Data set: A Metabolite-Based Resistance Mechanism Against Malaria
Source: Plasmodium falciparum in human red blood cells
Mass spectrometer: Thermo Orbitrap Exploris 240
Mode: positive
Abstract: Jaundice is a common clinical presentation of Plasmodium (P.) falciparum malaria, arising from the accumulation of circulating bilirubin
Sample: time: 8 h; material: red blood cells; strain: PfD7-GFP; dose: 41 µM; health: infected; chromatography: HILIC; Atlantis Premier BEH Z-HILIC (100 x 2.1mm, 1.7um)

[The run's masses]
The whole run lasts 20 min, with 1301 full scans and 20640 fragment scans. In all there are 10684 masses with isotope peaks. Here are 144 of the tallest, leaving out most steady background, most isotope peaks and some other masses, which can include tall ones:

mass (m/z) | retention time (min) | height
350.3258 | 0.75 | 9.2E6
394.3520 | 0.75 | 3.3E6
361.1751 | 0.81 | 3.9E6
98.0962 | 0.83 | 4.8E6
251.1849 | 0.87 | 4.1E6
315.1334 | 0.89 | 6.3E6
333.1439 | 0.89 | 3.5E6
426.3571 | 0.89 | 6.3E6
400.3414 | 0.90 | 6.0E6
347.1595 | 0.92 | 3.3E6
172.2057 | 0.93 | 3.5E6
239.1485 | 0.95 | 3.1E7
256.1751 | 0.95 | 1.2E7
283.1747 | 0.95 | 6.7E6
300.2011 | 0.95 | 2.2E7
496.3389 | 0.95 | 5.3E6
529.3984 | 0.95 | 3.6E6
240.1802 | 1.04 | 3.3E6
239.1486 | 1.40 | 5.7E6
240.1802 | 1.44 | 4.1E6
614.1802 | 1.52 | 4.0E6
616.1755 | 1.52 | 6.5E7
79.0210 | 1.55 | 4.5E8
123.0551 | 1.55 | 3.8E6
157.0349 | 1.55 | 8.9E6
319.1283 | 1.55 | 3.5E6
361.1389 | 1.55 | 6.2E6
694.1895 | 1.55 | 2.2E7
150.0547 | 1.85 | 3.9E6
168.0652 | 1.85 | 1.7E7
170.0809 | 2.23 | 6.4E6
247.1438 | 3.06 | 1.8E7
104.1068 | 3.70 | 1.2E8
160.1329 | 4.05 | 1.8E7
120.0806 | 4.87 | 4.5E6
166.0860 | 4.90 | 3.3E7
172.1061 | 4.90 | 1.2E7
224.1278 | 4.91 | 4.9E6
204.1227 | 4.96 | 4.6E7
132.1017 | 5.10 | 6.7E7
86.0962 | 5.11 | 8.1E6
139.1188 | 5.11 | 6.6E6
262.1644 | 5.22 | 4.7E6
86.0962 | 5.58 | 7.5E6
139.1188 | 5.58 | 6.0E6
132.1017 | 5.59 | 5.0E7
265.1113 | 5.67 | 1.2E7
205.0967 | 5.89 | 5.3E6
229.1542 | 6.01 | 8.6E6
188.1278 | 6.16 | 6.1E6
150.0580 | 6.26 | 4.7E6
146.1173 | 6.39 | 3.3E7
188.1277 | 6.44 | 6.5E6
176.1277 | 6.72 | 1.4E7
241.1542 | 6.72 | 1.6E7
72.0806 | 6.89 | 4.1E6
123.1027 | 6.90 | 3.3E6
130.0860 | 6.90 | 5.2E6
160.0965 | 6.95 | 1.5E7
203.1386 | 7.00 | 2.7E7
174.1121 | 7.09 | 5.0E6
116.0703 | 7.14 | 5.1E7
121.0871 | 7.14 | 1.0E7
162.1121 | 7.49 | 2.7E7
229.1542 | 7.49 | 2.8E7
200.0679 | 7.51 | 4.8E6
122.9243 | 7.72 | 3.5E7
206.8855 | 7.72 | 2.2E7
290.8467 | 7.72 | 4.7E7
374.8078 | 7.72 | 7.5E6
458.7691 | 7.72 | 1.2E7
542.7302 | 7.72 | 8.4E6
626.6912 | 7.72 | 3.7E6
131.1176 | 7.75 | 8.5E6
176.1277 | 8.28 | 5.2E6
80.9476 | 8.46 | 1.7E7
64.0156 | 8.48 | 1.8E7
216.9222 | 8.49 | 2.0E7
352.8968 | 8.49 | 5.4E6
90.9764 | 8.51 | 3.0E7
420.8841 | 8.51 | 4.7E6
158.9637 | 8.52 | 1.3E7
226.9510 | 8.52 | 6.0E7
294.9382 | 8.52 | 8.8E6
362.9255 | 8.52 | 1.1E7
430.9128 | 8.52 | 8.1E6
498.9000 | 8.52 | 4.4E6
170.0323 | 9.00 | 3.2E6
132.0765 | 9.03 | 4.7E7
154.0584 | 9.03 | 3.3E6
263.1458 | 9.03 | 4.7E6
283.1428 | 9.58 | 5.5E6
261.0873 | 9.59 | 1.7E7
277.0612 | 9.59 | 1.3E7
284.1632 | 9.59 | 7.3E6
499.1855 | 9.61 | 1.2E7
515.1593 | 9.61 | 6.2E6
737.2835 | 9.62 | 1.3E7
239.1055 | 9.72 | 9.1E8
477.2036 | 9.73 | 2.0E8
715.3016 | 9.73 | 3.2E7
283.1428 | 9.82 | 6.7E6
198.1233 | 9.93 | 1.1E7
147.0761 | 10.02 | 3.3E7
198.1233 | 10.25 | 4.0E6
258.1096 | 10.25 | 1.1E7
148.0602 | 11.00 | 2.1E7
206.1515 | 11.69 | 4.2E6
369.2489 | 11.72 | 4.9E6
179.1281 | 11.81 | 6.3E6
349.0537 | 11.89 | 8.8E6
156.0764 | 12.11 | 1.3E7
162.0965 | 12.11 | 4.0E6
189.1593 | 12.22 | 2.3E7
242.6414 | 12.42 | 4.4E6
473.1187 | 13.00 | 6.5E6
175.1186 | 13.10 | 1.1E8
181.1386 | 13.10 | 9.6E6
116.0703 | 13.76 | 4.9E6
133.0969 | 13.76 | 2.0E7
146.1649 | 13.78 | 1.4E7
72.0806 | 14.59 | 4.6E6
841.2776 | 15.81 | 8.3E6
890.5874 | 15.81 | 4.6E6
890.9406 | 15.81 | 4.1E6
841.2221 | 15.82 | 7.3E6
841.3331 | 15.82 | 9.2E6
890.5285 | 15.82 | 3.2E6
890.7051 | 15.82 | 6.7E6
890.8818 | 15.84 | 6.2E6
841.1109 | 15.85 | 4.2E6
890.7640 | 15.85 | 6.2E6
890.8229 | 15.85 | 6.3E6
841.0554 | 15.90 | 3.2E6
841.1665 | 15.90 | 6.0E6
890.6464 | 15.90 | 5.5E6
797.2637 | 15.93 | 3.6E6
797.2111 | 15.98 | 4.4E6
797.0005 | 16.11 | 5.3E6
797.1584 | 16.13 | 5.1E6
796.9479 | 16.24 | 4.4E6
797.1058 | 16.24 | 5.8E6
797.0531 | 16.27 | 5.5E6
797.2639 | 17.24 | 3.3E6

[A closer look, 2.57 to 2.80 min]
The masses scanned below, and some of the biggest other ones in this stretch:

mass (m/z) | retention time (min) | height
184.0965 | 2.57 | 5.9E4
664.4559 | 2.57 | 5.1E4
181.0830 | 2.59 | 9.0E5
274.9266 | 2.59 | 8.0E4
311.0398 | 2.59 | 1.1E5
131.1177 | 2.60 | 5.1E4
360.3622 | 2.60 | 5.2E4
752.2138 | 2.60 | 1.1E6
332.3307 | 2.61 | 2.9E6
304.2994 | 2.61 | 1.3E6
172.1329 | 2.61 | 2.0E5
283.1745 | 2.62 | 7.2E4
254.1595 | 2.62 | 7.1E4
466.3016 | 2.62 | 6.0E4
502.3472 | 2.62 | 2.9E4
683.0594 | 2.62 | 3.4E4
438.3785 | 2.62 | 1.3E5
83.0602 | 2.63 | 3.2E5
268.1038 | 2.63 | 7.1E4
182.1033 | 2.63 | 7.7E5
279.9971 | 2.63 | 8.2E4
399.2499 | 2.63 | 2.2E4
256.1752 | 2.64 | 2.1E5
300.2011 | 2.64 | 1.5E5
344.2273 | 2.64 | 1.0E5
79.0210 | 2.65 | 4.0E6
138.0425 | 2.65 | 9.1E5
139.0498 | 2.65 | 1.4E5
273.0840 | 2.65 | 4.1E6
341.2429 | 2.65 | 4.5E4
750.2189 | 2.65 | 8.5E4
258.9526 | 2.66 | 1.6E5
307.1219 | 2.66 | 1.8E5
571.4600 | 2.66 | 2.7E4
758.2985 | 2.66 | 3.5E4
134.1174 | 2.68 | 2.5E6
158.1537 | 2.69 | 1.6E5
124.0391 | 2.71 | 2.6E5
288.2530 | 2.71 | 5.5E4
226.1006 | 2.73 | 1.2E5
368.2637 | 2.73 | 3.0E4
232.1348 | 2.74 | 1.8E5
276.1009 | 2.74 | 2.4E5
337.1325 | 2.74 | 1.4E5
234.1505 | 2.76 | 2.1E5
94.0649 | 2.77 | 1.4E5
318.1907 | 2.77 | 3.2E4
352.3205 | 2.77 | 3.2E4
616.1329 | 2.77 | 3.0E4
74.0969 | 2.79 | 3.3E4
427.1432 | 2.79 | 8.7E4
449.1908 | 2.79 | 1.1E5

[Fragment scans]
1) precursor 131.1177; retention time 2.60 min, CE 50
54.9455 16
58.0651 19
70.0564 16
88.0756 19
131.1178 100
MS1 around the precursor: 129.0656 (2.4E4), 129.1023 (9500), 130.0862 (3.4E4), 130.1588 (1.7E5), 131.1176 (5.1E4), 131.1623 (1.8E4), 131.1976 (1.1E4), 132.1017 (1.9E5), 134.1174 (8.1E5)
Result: C6H15N2O+; most likely C6H14N2O as [M+H]+. No structure assigned.
Peaks:
- 58.0651 C3H8N+
- 88.0756 C4H10NO+
- 131.1178 C6H15N2O+ (precursor)

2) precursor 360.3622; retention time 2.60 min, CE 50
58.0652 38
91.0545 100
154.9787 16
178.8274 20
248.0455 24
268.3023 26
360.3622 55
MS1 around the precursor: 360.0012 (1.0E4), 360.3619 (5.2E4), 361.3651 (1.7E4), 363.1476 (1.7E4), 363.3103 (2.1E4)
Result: Likely Cetalkonium, CCCCCCCCCCCCCCCC[N+](C)(C)Cc1ccccc1 or a close isomer (C25H46N, [M]+). Class: Benzene and substituted derivatives. This scan alone may not settle the call.
Peaks:
- 58.0652 C3H8N+
- 91.0545 C7H7+
- 360.3622 C25H46N+ (precursor)

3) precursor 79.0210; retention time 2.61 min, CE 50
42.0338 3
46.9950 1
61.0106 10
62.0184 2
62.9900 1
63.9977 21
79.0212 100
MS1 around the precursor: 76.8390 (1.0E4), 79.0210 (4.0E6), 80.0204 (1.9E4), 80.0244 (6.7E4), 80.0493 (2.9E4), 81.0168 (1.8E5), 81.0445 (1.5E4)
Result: [M+H]+ of C2H6OS, probably Dimethyl sulfoxide, C[S+](C)[O-].
Peaks:
- 61.0106 C2H5S+
- 79.0212 C2H7OS+ (precursor)
Candidates for C2H6OS [M+H]+, with the chance of each:
- Dimethyl sulfoxide, C[S+](C)[O-] (78%)
- something else (22%)

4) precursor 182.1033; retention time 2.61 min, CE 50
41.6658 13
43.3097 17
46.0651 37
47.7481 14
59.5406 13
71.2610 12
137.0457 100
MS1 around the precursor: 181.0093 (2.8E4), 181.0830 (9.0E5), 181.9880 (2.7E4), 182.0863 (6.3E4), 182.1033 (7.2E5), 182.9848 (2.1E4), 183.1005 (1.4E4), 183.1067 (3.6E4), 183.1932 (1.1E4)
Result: C7H12N5O+; most likely C7H11N5O as [M+H]+. No structure assigned.
Peaks:
- 46.0651 C2H8N+
- 137.0457 C5H5N4O+

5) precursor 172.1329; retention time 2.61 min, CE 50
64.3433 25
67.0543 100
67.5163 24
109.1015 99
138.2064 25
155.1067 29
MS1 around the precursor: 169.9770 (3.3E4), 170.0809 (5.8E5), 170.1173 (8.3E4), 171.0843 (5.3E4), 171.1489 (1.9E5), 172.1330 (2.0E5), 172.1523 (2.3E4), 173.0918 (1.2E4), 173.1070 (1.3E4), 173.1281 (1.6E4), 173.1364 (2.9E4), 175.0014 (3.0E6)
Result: Ion formula C9H18NO2+; adduct and structure open.
Peaks:
- 67.0543 C5H7+
- 109.1015 C8H13+
- 155.1067 C9H15O2+

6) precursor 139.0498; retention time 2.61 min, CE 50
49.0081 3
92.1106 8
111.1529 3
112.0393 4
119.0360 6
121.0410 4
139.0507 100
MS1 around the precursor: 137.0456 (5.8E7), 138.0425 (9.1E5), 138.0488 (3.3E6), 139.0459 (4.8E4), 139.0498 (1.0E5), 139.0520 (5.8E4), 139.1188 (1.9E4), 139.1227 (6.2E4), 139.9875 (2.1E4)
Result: Ion formula C6H7N2O2+; adduct and structure open. This scan alone may not settle the call. The spectrum may be mixed.

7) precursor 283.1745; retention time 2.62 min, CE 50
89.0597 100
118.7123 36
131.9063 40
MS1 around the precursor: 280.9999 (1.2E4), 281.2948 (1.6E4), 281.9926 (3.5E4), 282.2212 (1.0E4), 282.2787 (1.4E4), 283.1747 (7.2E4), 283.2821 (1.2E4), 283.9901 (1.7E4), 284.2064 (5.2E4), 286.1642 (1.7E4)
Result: C12H27O7+; most likely C12H26O7 as [M+H]+. No structure assigned. This scan alone may not settle the call.
Peaks:
- 89.0597 C4H9O2+
Candidates for C12H26O7 [M+H]+, with the chance of each:
- Hexaethylene glycol, OCCOCCOCCOCCOCCOCCO (39%)
- something else (61%)

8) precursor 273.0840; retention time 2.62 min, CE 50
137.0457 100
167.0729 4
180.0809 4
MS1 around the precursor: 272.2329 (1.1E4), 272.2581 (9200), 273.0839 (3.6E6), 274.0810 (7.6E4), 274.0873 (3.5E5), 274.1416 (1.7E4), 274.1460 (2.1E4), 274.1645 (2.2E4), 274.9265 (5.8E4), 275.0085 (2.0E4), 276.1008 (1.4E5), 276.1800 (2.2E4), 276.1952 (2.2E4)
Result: Ion formula probably C10H9N8O2+.
Peaks:
- 137.0457 C5H5N4O+

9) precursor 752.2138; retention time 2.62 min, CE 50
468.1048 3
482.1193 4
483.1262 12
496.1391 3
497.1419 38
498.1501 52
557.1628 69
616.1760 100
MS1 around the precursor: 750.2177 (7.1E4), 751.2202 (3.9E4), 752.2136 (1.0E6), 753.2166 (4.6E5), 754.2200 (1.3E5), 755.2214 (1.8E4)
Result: Tentative formulas, best first: C32H38N3O18+, score 0.25.

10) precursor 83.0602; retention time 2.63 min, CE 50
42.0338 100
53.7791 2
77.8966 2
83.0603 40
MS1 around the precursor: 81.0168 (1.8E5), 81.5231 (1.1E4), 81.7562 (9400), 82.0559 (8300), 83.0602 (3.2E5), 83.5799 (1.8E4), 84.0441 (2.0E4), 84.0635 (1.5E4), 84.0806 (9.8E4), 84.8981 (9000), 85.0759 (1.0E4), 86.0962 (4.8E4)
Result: Ion formula C4H7N2+; adduct and structure open. This scan alone may not settle the call.
Peaks:
- 42.0338 C2H4N+
- 83.0603 C4H7N2+ (precursor)

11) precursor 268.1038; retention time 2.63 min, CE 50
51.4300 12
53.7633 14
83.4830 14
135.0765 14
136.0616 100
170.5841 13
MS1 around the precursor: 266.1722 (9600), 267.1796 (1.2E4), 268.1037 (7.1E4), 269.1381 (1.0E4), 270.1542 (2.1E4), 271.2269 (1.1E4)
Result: Ion formula C10H14N5O4+; adduct and structure open. This scan alone may not settle the call.
Peaks:
- 135.0765 C4H11N2O3+
- 136.0616 C5H6N5+
Candidates for C10H13N5O4 [M+H]+, with the chance of each:
- 2-(hydroxymethyl)-5-(2-imino-1H-purin-9-yl)oxolane-3,4-diol, N=c1nc2c(c[nH]1)ncn2C1OC(CO)C(O)C1O (12%)
- Adenosine, Nc1ncnc2c1ncn2C1OC(CO)C(O)C1O (5%)
- 2-(6-aminopurin-9-yl)oxane-3,4,5-triol, Nc1ncnc2c1ncn2C1OCC(O)C(O)C1O (3%)
- something else (80%)

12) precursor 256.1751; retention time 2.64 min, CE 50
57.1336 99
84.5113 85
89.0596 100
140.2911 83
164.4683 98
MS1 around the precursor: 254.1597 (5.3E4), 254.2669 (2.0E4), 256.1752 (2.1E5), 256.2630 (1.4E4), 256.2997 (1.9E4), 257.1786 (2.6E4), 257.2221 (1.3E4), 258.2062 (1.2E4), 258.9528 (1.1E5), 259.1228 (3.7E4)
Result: Ion formula C10H26NO6+; adduct and structure open. Another ion of the same compound would help confirm this. Some main peaks are unassigned, so the spectrum may be mixed.

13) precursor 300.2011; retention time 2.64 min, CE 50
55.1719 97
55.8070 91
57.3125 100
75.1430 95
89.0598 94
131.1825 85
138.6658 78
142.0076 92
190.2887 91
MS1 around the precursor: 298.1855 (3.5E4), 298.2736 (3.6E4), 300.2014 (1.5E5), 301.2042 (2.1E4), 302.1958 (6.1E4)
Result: Ion formula C12H30NO7+; adduct and structure open. Another ion of the same compound would help confirm this. Some main peaks are unassigned, so the spectrum may be mixed.

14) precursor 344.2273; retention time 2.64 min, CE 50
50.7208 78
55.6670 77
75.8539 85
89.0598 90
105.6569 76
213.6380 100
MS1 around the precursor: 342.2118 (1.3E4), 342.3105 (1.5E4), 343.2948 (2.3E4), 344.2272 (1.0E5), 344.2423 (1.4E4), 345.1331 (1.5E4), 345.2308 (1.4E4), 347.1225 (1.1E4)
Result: Ion formula probably C14H34NO8+. This scan alone may not settle the call. Some main peaks are unassigned, so the spectrum may be mixed.

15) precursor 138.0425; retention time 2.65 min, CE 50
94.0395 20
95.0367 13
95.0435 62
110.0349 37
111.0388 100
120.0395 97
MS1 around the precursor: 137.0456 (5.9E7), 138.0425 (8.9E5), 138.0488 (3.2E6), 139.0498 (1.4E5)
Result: By mass alone: 110.0349 C4H4N3O+, 94.0395 C4H4N3+. The spectrum may be mixed.

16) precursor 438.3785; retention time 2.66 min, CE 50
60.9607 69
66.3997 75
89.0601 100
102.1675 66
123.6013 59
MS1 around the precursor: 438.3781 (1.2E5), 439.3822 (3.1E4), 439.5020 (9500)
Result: Ion formula probably C23H52NO6+. This scan alone may not settle the call. Some main peaks are unassigned, so the spectrum may be mixed.

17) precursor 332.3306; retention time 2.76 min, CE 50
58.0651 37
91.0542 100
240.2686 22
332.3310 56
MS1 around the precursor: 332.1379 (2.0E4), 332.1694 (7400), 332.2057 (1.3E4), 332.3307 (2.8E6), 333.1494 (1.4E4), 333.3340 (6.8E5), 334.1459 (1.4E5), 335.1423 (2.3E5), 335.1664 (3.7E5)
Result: [M]+ of C23H42N: Benzyl-dimethyl-tetradecylammonium, CCCCCCCCCCCCCC[N+](C)(C)Cc1ccccc1, or an isomer much like it. Class: Benzene and substituted derivatives.
Peaks:
- 58.0651 C3H8N+
- 91.0542 C7H7+
- 240.2686 C16H34N+
- 332.3310 C23H42N+ (precursor)

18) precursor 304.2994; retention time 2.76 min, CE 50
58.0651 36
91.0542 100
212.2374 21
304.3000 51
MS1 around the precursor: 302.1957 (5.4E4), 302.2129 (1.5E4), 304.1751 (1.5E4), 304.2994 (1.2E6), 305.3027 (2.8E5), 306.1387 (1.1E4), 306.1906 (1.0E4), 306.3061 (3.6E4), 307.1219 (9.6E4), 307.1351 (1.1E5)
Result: Ion formula C21H38N+; adduct and structure open. Class: Benzene and substituted derivatives.
Peaks:
- 58.0651 C3H8N+
- 91.0542 C7H7+
- 212.2374 C14H30N+
- 304.3000 C21H38N+ (precursor)

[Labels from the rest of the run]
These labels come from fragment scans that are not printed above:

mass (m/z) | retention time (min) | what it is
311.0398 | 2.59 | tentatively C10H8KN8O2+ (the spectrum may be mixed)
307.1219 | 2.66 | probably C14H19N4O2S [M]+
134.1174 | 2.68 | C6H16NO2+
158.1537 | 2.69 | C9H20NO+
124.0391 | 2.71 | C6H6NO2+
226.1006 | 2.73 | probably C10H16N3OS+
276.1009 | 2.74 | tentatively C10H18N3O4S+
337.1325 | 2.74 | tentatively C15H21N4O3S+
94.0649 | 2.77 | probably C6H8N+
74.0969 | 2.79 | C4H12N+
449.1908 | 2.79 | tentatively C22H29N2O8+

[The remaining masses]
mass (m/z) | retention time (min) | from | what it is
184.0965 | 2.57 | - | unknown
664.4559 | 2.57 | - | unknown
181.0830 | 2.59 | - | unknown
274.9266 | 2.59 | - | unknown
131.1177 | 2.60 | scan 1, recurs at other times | probably C6H14N2O [M+H]+ (perhaps background, or a peak's tail)
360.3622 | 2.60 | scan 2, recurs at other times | likely Cetalkonium or an isomer, C25H46N [M]+, usually a lab contaminant (perhaps background, or a peak's tail)
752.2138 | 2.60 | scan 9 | unknown
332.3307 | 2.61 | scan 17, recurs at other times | Benzyl-dimethyl-tetradecylammonium or an isomer, C23H42N [M]+, usually a lab contaminant (perhaps background, or a peak's tail)
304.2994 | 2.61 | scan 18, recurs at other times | C21H38N+ (perhaps background, or a peak's tail)
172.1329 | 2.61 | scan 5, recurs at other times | C9H18NO2+ (perhaps background, or a peak's tail)
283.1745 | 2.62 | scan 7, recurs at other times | probably C12H26O7 [M+H]+ (perhaps background, or a peak's tail)
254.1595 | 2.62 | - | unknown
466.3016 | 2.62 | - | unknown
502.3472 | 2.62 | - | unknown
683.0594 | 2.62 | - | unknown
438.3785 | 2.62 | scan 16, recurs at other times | tentatively C23H52NO6+ (the spectrum may be mixed) (perhaps background, or a peak's tail)
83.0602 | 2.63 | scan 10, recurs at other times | probably C4H7N2+ (perhaps background, or a peak's tail)
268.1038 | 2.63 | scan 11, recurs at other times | probably C10H14N5O4+ (perhaps background, or a peak's tail)
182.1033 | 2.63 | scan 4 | probably C7H11N5O [M+H]+
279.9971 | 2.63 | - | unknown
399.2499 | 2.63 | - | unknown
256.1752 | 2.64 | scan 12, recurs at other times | probably C10H26NO6+ (the spectrum may be mixed) (perhaps background, or a peak's tail)
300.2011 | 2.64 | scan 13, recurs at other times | probably C12H30NO7+ (the spectrum may be mixed) (perhaps background, or a peak's tail)
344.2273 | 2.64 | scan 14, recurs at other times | tentatively C14H34NO8+ (the spectrum may be mixed) (perhaps background, or a peak's tail)
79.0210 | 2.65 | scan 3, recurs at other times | likely Dimethyl sulfoxide, C2H6OS [M+H]+, usually a lab contaminant (perhaps background, or a peak's tail)
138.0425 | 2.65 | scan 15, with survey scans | probably an isotope peak of 137.0456
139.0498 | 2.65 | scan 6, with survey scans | probably an isotope peak of 137.0456, and not the ion that its scan alone suggests
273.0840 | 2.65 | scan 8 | tentatively C10H9N8O2+
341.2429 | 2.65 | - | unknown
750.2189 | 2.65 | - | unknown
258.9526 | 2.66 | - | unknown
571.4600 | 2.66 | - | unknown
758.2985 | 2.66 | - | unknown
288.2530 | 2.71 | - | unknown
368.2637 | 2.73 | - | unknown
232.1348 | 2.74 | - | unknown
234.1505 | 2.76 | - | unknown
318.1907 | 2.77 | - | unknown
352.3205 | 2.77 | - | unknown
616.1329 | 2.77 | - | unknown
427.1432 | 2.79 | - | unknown